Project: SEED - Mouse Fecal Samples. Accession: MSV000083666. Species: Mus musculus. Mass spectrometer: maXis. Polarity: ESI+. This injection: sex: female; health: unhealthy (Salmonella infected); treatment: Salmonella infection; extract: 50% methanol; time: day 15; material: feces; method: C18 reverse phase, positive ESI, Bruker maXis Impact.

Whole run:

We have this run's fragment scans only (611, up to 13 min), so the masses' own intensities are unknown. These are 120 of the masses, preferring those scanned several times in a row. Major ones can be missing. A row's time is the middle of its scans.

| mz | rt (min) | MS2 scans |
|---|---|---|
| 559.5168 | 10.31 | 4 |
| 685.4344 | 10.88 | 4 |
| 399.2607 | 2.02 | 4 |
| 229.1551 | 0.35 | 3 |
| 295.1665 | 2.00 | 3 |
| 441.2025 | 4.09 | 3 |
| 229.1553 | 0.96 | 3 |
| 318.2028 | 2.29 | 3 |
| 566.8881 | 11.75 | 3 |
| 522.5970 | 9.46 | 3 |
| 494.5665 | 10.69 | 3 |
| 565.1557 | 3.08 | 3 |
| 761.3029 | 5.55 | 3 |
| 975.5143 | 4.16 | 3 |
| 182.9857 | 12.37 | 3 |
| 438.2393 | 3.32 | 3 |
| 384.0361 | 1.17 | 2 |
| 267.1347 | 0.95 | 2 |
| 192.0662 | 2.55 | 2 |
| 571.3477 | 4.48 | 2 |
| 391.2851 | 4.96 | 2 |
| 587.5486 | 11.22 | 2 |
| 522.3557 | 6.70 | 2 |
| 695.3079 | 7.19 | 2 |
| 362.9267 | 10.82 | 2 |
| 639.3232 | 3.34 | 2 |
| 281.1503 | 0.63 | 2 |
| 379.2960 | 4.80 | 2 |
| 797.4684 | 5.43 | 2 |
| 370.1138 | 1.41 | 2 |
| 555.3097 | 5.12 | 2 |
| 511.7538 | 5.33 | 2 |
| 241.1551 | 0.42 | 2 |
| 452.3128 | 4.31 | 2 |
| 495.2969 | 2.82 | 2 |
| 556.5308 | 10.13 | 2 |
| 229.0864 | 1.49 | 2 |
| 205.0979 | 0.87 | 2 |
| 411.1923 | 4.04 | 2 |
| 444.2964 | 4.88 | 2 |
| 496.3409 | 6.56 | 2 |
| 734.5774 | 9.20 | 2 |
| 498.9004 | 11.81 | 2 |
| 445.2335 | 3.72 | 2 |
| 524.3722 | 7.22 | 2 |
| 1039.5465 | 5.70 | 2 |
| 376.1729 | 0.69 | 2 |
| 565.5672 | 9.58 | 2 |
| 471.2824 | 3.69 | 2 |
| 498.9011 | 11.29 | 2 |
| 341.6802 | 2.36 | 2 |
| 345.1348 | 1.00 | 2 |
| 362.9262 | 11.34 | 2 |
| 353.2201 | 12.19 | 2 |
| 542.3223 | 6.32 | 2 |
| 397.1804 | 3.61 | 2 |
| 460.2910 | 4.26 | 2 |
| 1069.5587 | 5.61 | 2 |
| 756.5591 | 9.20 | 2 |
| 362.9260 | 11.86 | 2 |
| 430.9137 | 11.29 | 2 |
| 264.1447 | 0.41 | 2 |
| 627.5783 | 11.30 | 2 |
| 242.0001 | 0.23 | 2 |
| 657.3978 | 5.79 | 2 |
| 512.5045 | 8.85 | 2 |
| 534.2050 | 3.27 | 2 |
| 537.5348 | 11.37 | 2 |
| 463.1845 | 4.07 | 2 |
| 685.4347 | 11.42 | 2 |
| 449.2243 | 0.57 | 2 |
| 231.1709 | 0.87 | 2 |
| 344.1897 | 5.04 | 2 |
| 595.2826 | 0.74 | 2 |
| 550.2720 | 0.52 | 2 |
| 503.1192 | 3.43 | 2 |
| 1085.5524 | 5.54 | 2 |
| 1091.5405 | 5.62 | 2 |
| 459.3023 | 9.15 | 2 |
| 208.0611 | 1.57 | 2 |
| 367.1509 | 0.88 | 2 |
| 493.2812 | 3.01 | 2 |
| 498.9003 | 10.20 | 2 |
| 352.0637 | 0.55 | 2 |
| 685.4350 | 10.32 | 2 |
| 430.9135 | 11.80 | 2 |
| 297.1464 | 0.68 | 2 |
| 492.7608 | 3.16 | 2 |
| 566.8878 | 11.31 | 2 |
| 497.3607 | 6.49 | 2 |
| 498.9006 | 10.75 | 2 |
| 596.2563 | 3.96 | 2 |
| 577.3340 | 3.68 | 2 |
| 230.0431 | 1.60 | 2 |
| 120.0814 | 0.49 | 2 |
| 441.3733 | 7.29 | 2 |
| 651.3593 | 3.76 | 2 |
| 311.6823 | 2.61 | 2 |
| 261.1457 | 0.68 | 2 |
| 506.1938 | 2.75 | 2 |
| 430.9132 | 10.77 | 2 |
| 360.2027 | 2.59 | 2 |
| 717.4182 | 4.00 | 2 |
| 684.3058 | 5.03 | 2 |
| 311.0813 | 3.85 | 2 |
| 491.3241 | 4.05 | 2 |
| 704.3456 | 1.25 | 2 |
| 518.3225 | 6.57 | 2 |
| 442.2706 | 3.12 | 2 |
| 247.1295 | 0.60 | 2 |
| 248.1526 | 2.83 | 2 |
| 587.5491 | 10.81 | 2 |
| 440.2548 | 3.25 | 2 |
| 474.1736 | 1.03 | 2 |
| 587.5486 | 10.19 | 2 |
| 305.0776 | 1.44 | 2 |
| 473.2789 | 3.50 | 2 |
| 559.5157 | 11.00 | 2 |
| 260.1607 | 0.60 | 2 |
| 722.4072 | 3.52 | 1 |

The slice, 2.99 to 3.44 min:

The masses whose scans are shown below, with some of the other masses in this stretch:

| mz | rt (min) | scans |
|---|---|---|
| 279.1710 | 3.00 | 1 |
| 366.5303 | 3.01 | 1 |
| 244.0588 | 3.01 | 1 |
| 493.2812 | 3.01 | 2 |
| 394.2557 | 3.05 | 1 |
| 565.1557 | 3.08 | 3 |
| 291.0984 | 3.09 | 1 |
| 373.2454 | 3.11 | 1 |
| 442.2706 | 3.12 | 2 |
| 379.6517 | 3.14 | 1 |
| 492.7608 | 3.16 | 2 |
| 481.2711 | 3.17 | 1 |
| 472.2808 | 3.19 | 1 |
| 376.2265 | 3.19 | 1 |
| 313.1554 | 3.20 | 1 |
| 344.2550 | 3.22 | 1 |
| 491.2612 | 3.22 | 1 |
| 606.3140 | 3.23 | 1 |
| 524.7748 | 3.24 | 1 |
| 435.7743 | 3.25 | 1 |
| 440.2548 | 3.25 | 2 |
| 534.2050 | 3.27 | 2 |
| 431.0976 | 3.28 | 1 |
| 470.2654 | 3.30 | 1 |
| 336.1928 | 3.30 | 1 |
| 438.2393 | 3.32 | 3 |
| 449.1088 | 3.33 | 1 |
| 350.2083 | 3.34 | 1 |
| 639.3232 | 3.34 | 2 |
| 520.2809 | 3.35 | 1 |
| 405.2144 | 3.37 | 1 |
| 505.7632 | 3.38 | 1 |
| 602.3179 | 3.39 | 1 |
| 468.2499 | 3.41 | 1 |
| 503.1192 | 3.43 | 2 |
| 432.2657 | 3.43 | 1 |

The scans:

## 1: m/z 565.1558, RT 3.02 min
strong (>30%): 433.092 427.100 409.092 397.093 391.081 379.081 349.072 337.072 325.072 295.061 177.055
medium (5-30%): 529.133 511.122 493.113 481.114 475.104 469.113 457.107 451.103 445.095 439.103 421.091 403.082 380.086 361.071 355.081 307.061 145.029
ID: C26H28O14, [M+H]+: Isoschaftoside or an isomer (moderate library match). O=c1cc(-c2ccc(O)cc2)oc2c(C3OC(CO)C(O)C(O)C3O)c(O)c(C3OCC(O)C(O)C3O)c(O)c12 Ambiguous: Schaftoside (O=c1cc(-c2ccc(O)cc2)oc2c(C3OCC(O)C(O)C3O)c(O)c(C3OC(CO)C(O)C(O)C3O)c(O)c12) fits too.
Peak formulas, by exact mass:
m/z 295.061 C17H11O5+
m/z 307.061 C18H11O5+
m/z 325.072 C18H13O6+
m/z 337.072 C19H13O6+
m/z 355.081 C19H15O7+
m/z 397.093 C21H17O8+
m/z 403.082 C23H15O7+
m/z 421.091 C23H17O8+
m/z 433.092 C24H17O8+
m/z 439.103 C23H19O9+
m/z 445.095 C25H17O8+
m/z 451.103 C24H19O9+
m/z 475.104 C26H19O9+
m/z 481.114 C25H21O10+
m/z 493.113 C26H21O10+

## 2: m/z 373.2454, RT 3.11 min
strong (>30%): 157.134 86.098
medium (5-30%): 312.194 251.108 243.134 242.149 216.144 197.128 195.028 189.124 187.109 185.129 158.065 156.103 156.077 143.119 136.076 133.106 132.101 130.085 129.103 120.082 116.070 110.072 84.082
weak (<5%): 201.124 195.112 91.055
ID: Likely formula C17H32N4O5 ([M+H]+, ion C17H33N4O5+). (p = 0.93). Likely class: Polypeptides.
Peak formulas, by exact mass:
m/z 84.082 C5H10N+
m/z 91.055 C7H7+
m/z 110.072 C5H8N3+
m/z 120.082 C8H10N+
m/z 129.103 C6H13N2O+
m/z 136.076 C8H10NO+
m/z 143.119 C7H15N2O+
m/z 156.077 C6H10N3O2+
m/z 156.103 C8H14NO2+
m/z 157.134 C8H17N2O+
m/z 185.129 C9H17N2O2+
m/z 187.109 C8H15N2O3+
m/z 189.124 C8H17N2O3+
m/z 197.128 C10H17N2O2+
m/z 201.124 C9H17N2O3+
m/z 243.134 C11H19N2O4+
m/z 312.194 C15H26N3O4+

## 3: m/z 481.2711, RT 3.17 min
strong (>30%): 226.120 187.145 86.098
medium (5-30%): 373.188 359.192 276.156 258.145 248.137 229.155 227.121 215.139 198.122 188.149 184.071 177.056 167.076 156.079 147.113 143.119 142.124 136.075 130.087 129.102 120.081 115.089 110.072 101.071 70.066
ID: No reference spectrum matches. No confident formula. Low-mass fragments fit 147.113 C6H15N2O2+, 142.124 C8H16NO+, 120.081 C8H10N+, 110.072 C5H8N3+, 101.071 C4H9N2O+, 70.066 C4H8N+.

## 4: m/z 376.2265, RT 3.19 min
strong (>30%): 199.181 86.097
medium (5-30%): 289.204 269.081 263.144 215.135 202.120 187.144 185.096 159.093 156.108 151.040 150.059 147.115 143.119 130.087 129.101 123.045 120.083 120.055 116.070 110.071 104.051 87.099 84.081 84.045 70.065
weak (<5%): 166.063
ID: [M+H]+ of C17H33N3O4S; a weak lead is Leu-Ile-Met, CCC(C)C(NC(=O)C(N)CC(C)C)C(=O)NC(CCSC)C(=O)O or something close to it. (p = 0.51).
Peak formulas, by exact mass:
m/z 70.065 C4H8N+
m/z 84.045 C4H6NO+
m/z 84.081 C5H10N+
m/z 86.097 C5H12N+
m/z 110.071 C5H8N3+
m/z 116.070 C5H10NO2+
m/z 120.055 C6H6N3+
m/z 123.045 C7H7O2+
m/z 130.087 C6H12NO2+
m/z 143.119 C7H15N2O+
m/z 150.059 C5H12NO2S+
m/z 151.040 C8H7O3+
m/z 159.093 C10H11N2+
m/z 185.096 C13H13O+
m/z 187.144 C9H19N2O2+
m/z 199.181 C11H23N2O+
m/z 263.144 C11H23N2O3S+

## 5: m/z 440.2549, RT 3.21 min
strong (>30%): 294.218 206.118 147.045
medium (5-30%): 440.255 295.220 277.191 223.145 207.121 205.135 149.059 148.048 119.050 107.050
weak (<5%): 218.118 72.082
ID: Level 3: related to the [M+H]+ ion of Dicoumaroyl Spermidine, O=C(C=Cc1ccc(O)cc1)NCCCCNCCCNC(=O)C=Cc1ccc(O)cc1, with +H2 (+2.0157 Da). That gives C25H33N3O4 ([M+H]+). Likely change: two more hydrogens (a reduced form). The scaffold is a hypothesis.
Peak formulas, by exact mass:
m/z 72.082 C4H10N+
m/z 119.050 C8H7O+
m/z 147.045 C9H7O2+
m/z 205.135 C12H17N2O+
m/z 206.118 C12H16NO2+
m/z 223.145 C12H19N2O2+
m/z 277.191 C16H25N2O2+
m/z 294.218 C16H28N3O2+
m/z 440.255 C25H34N3O4+ precursor

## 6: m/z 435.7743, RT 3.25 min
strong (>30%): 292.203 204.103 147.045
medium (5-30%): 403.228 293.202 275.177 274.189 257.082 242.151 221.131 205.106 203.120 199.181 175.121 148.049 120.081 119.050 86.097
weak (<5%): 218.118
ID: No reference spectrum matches. No confident formula. Low-mass fragments fit 120.081 C8H10N+, 86.097 C5H12N+.

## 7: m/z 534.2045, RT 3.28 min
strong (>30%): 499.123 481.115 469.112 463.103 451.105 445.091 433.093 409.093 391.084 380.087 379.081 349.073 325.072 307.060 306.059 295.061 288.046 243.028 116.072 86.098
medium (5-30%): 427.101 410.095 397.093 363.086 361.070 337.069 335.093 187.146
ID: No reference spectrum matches. No confident formula. Low-mass fragments fit 116.072 C5H10NO2+.

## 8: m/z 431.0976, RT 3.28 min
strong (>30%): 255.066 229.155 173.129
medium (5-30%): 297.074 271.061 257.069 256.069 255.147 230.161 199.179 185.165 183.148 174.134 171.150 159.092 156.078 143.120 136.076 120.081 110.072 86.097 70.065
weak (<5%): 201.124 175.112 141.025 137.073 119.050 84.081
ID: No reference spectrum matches. No confident formula. Neutral losses: C6H8O6 to 255.066. Low-mass fragments fit 171.150 C9H19N2O+, 159.092 C10H11N2+, 120.081 C8H10N+, 110.072 C5H8N3+, 86.097 C5H12N+, 70.065 C4H8N+.

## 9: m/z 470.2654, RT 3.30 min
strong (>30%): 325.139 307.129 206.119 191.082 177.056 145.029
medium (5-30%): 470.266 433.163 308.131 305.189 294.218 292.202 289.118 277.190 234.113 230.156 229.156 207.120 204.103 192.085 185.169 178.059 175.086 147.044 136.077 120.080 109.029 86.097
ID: Likely formula C26H35N3O5 ([M+H]+, ion C26H36N3O5+). (p = 0.89).
Chance of each structure for C26H35N3O5 [M+H]+:
0.07 COc1cc(C=CC(=O)NCCCCNCCCNC(=O)CCc2ccc(O)cc2)ccc1O (in silico)
0.06 COc1cc(C=CC(=O)NCCCNCCCCNC(=O)CCc2ccc(O)cc2)ccc1O (in silico)
0.05 COc1cc(C=CC(=O)N(CCCCNCCCN)C(=O)CCc2ccc(O)cc2)ccc1O (in silico)
0.82 none of these
Peak formulas, by exact mass:
m/z 86.097 C5H12N+
m/z 109.029 C6H5O2+
m/z 136.077 C8H10NO+
m/z 145.029 C9H5O2+
m/z 147.044 C9H7O2+
m/z 177.056 C10H9O3+
m/z 191.082 C10H11N2O2+
m/z 204.103 C12H14NO2+
m/z 206.119 C12H16NO2+
m/z 229.156 C11H21N2O3+
m/z 234.113 C13H16NO3+
m/z 289.118 C15H17N2O4+
m/z 292.202 C16H26N3O2+
m/z 294.218 C16H28N3O2+
m/z 305.189 C17H25N2O3+
m/z 307.129 C15H19N2O5+
m/z 470.266 C26H36N3O5+ precursor

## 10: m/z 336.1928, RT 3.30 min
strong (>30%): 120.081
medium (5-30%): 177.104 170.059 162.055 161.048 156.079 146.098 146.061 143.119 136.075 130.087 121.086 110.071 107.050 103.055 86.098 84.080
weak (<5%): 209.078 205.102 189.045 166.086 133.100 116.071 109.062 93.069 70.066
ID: Likely formula C17H25N3O4 ([M+H]+, ion C17H26N3O4+). (p = 0.87). Likely class: Carboxylic acids and derivatives.
Chance of each structure for C17H25N3O4 [M+H]+:
0.15 Gly-Leu-Phe, CC(C)CC(NC(=O)CN)C(=O)NC(Cc1ccccc1)C(=O)O
0.09 Phe-Gly-Ile, CCC(C)C(NC(=O)CNC(=O)C(N)Cc1ccccc1)C(=O)O
0.09 Leu-Gly-Phe, CC(C)CC(N)C(=O)NCC(=O)NC(Cc1ccccc1)C(=O)O
0.05 Phe-Gly-Leu, CC(C)CC(NC(=O)CNC(=O)C(N)Cc1ccccc1)C(=O)O
0.05 Gly-Phe-Ile, CCC(C)C(NC(=O)C(Cc1ccccc1)NC(=O)CN)C(=O)O
0.57 none of these
Peak formulas, by exact mass:
m/z 70.066 C4H8N+
m/z 86.098 C5H12N+
m/z 103.055 C8H7+
m/z 107.050 C7H7O+
m/z 116.071 C5H10NO2+
m/z 120.081 C8H10N+
m/z 130.087 C6H12NO2+
m/z 136.075 C8H10NO+
m/z 143.119 C7H15N2O+
m/z 146.061 C9H8NO+
m/z 162.055 C9H8NO2+
m/z 177.104 C10H13N2O+
m/z 205.102 C16H13+

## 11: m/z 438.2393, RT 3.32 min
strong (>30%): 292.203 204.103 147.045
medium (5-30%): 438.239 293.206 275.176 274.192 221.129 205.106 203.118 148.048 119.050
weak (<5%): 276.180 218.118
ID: Level 2: Dicoumaroyl Spermidine | C25H31N3O4 | [M+H]+ | O=C(C=Cc1ccc(O)cc1)NCCCCNCCCNC(=O)C=Cc1ccc(O)cc1.
Peak formulas, by exact mass:
m/z 119.050 C8H7O+ (piece *C=Cc1ccc(O)cc1)
m/z 147.045 C9H7O2+ coumaroyl acylium
m/z 203.118 C12H15N2O+
m/z 204.103 C12H14NO2+ (piece *CCCNC(=O)C=Cc1ccc(O)cc1)
m/z 221.129 C12H17N2O2+ (piece *NCCCNC(=O)C=Cc1ccc(O)cc1)
m/z 274.192 C16H24N3O+
m/z 275.176 C16H23N2O2+
m/z 292.203 C16H26N3O2+
m/z 438.239 C25H32N3O4+ precursor

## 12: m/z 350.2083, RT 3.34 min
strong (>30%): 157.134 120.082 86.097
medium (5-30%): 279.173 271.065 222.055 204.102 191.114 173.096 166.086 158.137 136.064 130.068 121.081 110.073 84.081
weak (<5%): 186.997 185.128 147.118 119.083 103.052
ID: [M+H]+ of C18H27N3O4; a weak lead is Ile-Ala-Phe, CCC(C)C(N)C(=O)NC(C)C(=O)NC(Cc1ccccc1)C(=O)O or something close to it. (p = 0.68).
Peak formulas, by exact mass:
m/z 84.081 C5H10N+
m/z 86.097 C5H12N+
m/z 120.082 C8H10N+
m/z 136.064 C7H8N2O+•
m/z 147.118 C11H15+
m/z 157.134 C8H17N2O+
m/z 166.086 C9H12NO2+
m/z 204.102 C12H14NO2+

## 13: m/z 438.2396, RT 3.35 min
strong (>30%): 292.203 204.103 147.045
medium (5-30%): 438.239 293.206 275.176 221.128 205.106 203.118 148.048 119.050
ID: Putatively Dicoumaroyl Spermidine (C25H31N3O4, [M+H]+): O=C(C=Cc1ccc(O)cc1)NCCCCNCCCNC(=O)C=Cc1ccc(O)cc1 Isomers are not excluded.
Peak formulas, by exact mass:
m/z 119.050 C8H7O+ (piece *C=Cc1ccc(O)cc1)
m/z 147.045 C9H7O2+ coumaroyl acylium
m/z 203.118 C12H15N2O+
m/z 204.103 C12H14NO2+ (piece *CCCNC(=O)C=Cc1ccc(O)cc1)
m/z 221.128 C12H17N2O2+ (piece *NCCCNC(=O)C=Cc1ccc(O)cc1)
m/z 275.176 C16H23N2O2+
m/z 292.203 C16H26N3O2+
m/z 438.239 C25H32N3O4+ precursor

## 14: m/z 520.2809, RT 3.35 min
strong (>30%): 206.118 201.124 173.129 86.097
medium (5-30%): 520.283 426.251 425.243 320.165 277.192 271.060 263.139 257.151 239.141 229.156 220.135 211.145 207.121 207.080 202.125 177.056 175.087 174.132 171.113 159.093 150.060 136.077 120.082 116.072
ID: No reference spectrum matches. Ranked ion formulas (unconfirmed): C30H38N3O5+ 0.17. Low-mass fragments fit 173.129 C8H17N2O2+, 136.077 C8H10NO+, 120.082 C8H10N+, 116.072 C5H10NO2+, 86.097 C5H12N+.

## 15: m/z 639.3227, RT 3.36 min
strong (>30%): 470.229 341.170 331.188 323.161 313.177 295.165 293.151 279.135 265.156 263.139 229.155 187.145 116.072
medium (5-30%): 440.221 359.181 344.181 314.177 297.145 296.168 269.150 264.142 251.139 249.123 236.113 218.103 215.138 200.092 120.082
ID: Tentative composition C30H47N4O11+. (p = 0.64).
Chance of each structure for C30H46N4O11 [M+H]+:
0.14 CC(C)CC(NC(=O)C(NCC(=O)C(O)C(O)C(O)CO)C(C)O)C(=O)NC(Cc1ccccc1)C(=O)N1CCCC1C(=O)O (in silico)
0.86 none of these
Peak formulas, by exact mass:
m/z 116.072 C5H10NO2+
m/z 120.082 C8H10N+
m/z 187.145 C9H19N2O2+
m/z 200.092 C9H14NO4+
m/z 218.103 C9H16NO5+
m/z 229.155 C11H21N2O3+
m/z 236.113 C9H18NO6+
m/z 249.123 C13H17N2O3+
m/z 251.139 C13H19N2O3+
m/z 263.139 C14H19N2O3+
m/z 265.156 C14H21N2O3+
m/z 269.150 C13H21N2O4+
m/z 279.135 C14H19N2O4+
m/z 293.151 C15H21N2O4+
m/z 295.165 C15H23N2O4+
m/z 297.145 C14H21N2O5+
m/z 313.177 C15H25N2O5+
m/z 314.177 C19H24NO3+
m/z 323.161 C16H23N2O5+
m/z 331.188 C15H27N2O6+
m/z 344.181 C15H26N3O6+
m/z 440.221 C26H32O6+•
m/z 470.229 C22H34N2O9+•

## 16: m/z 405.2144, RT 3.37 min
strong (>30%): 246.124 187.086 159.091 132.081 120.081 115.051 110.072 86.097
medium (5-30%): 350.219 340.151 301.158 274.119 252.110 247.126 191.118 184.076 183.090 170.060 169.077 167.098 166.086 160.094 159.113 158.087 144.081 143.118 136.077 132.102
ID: [M+H]+ of C20H28N4O5; a weak lead is CCC(C)C(NC(=O)C(Cc1c[nH]c2ccccc12)NC(=O)C(N)CO)C(=O)O or something close to it. (p = 0.51). Likely class: Carboxylic acids and derivatives.
Chance of each structure for C20H28N4O5 [M+H]+:
0.17 CCC(C)C(NC(=O)C(Cc1c[nH]c2ccccc12)NC(=O)C(N)CO)C(=O)O
0.10 CC(C)CC(NC(=O)C(Cc1c[nH]c2ccccc12)NC(=O)C(N)CO)C(=O)O
0.73 none of these
Peak formulas, by exact mass:
m/z 86.097 C5H12N+
m/z 110.072 C5H8N3+
m/z 115.051 C4H7N2O2+
m/z 120.081 C8H10N+
m/z 132.081 C9H10N+
m/z 132.102 C6H14NO2+
m/z 136.077 C8H10NO+
m/z 143.118 C7H15N2O+
m/z 144.081 C10H10N+
m/z 159.113 C7H15N2O2+
m/z 169.077 C11H9N2+
m/z 170.060 C11H8NO+
m/z 183.090 C9H13NO3+•
m/z 184.076 C12H10NO+
m/z 187.086 C11H11N2O+
m/z 191.118 C11H15N2O+
m/z 246.124 C13H16N3O2+
m/z 274.119 C14H16N3O3+

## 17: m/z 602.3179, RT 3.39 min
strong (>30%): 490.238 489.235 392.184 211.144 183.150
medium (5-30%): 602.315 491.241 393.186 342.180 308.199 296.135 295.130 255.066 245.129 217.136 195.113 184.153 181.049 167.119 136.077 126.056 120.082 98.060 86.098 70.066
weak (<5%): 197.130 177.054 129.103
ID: Likely formula C30H43N5O8 ([M+H]+, ion C30H44N5O8+). (p = 0.87). Likely class: Polypeptides.
Chance of each structure for C30H43N5O8 [M+H]+:
0.08 CCC(C)C(N)C(=O)N1CCCC1C(=O)N1CCCC1C(=O)NC(Cc1ccccc1)C(=O)NC(CCC(=O)O)C(=O)O (in silico)
0.05 CC(C)CC(N)C(=O)N1CCCC1C(=O)N1CCCC1C(=O)NC(Cc1ccccc1)C(=O)NC(CCC(=O)O)C(=O)O (in silico)
0.87 none of these
Peak formulas, by exact mass:
m/z 70.066 C4H8N+
m/z 98.060 C5H8NO+
m/z 126.056 C6H8NO2+
m/z 129.103 C6H13N2O+
m/z 167.119 C9H15N2O+
m/z 177.054 C10H9O3+
m/z 181.049 C7H7N3O3+•
m/z 183.150 C10H19N2O+
m/z 195.113 C10H15N2O2+
m/z 197.130 C10H17N2O2+
m/z 211.144 C11H19N2O2+
m/z 245.129 C14H17N2O2+
m/z 255.066 C15H11O4+
m/z 295.130 C14H19N2O5+
m/z 308.199 C16H26N3O3+
m/z 392.184 C19H26N3O6+
m/z 489.235 C24H33N4O7+
m/z 602.315 C30H44N5O8+ precursor

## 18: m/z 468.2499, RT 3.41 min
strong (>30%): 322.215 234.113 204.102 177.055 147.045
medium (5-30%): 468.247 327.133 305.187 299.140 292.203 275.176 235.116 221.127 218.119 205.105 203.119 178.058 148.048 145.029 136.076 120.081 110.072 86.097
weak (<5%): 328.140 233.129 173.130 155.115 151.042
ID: Likely formula C26H33N3O5 ([M+H]+, ion C26H34N3O5+). (p = 0.97).
Chance of each structure for C26H33N3O5 [M+H]+:
0.08 COc1cc(C=CC(=O)N(CCCCN)CCCNC(=O)C=Cc2ccc(O)cc2)ccc1O
0.06 COc1cc(C=CC(=O)NCCCNCCCCNC(=O)C=Cc2ccc(O)cc2)ccc1O
0.06 COc1cc(C=CC(=O)NCCCCNCCCNC(=O)C=Cc2ccc(O)cc2)ccc1O
0.03 COc1cc(C=CC(=O)NCCCN(CCCCN)C(=O)C=Cc2ccc(O)cc2)ccc1O
0.77 none of these
Peak formulas, by exact mass:
m/z 86.097 C5H12N+
m/z 110.072 C5H8N3+
m/z 120.081 C8H10N+
m/z 136.076 C8H10NO+
m/z 145.029 C9H5O2+
m/z 147.045 C9H7O2+
m/z 173.130 C8H17N2O2+
m/z 177.055 C10H9O3+
m/z 203.119 C12H15N2O+
m/z 204.102 C12H14NO2+
m/z 218.119 C13H16NO2+
m/z 233.129 C13H17N2O2+
m/z 234.113 C13H16NO3+
m/z 275.176 C16H23N2O2+
m/z 292.203 C16H26N3O2+
m/z 299.140 C17H19N2O3+
m/z 305.187 C17H25N2O3+
m/z 322.215 C17H28N3O3+
m/z 327.133 C18H19N2O4+
m/z 468.247 C26H34N3O5+ precursor

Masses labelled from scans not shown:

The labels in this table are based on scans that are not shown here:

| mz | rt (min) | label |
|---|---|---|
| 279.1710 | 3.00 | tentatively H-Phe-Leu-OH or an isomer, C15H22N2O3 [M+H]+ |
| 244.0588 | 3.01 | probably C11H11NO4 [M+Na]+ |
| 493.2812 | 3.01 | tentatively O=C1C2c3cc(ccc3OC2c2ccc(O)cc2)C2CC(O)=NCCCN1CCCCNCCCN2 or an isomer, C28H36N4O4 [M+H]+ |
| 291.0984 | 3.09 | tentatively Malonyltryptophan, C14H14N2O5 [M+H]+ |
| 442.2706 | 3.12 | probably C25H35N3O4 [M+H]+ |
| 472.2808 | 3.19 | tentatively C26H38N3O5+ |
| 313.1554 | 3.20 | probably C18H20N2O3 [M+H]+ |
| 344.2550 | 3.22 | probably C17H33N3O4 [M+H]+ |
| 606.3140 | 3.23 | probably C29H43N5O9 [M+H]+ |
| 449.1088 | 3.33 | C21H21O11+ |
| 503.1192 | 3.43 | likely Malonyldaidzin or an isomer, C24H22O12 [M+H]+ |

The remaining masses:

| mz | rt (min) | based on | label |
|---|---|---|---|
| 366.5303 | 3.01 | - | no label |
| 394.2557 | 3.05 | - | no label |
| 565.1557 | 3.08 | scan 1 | tentatively Isoschaftoside or an isomer, C26H28O14 [M+H]+ |
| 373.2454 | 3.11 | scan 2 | probably C17H32N4O5 [M+H]+ |
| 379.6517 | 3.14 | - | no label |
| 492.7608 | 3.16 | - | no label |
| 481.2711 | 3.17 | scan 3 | no label |
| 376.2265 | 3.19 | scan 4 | tentatively Leu-Ile-Met or an isomer, C17H33N3O4S [M+H]+ |
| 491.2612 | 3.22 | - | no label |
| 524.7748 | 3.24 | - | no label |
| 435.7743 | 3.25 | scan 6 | no label |
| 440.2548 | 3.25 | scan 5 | probably C25H33N3O4 [M+H]+ |
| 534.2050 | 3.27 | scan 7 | no label |
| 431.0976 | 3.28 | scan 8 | no label |
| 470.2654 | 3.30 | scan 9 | probably C26H35N3O5 [M+H]+ |
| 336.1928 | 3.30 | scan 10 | probably C17H25N3O4 [M+H]+ |
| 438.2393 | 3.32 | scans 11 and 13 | putatively Dicoumaroyl Spermidine, C25H31N3O4 [M+H]+ |
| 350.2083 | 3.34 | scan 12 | tentatively Ile-Ala-Phe or an isomer, C18H27N3O4 [M+H]+ |
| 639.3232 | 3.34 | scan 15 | tentatively C30H47N4O11+ |
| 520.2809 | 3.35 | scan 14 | no label |
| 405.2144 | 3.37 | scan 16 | tentatively CCC(C)C(NC(=O)C(Cc1c[nH]c2ccccc12)NC(=O)C(N)CO)C(=O)O or an isomer, C20H28N4O5 [M+H]+ |
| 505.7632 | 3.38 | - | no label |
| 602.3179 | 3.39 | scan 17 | probably C30H43N5O8 [M+H]+ |
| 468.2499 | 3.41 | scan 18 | probably C26H33N3O5 [M+H]+ |
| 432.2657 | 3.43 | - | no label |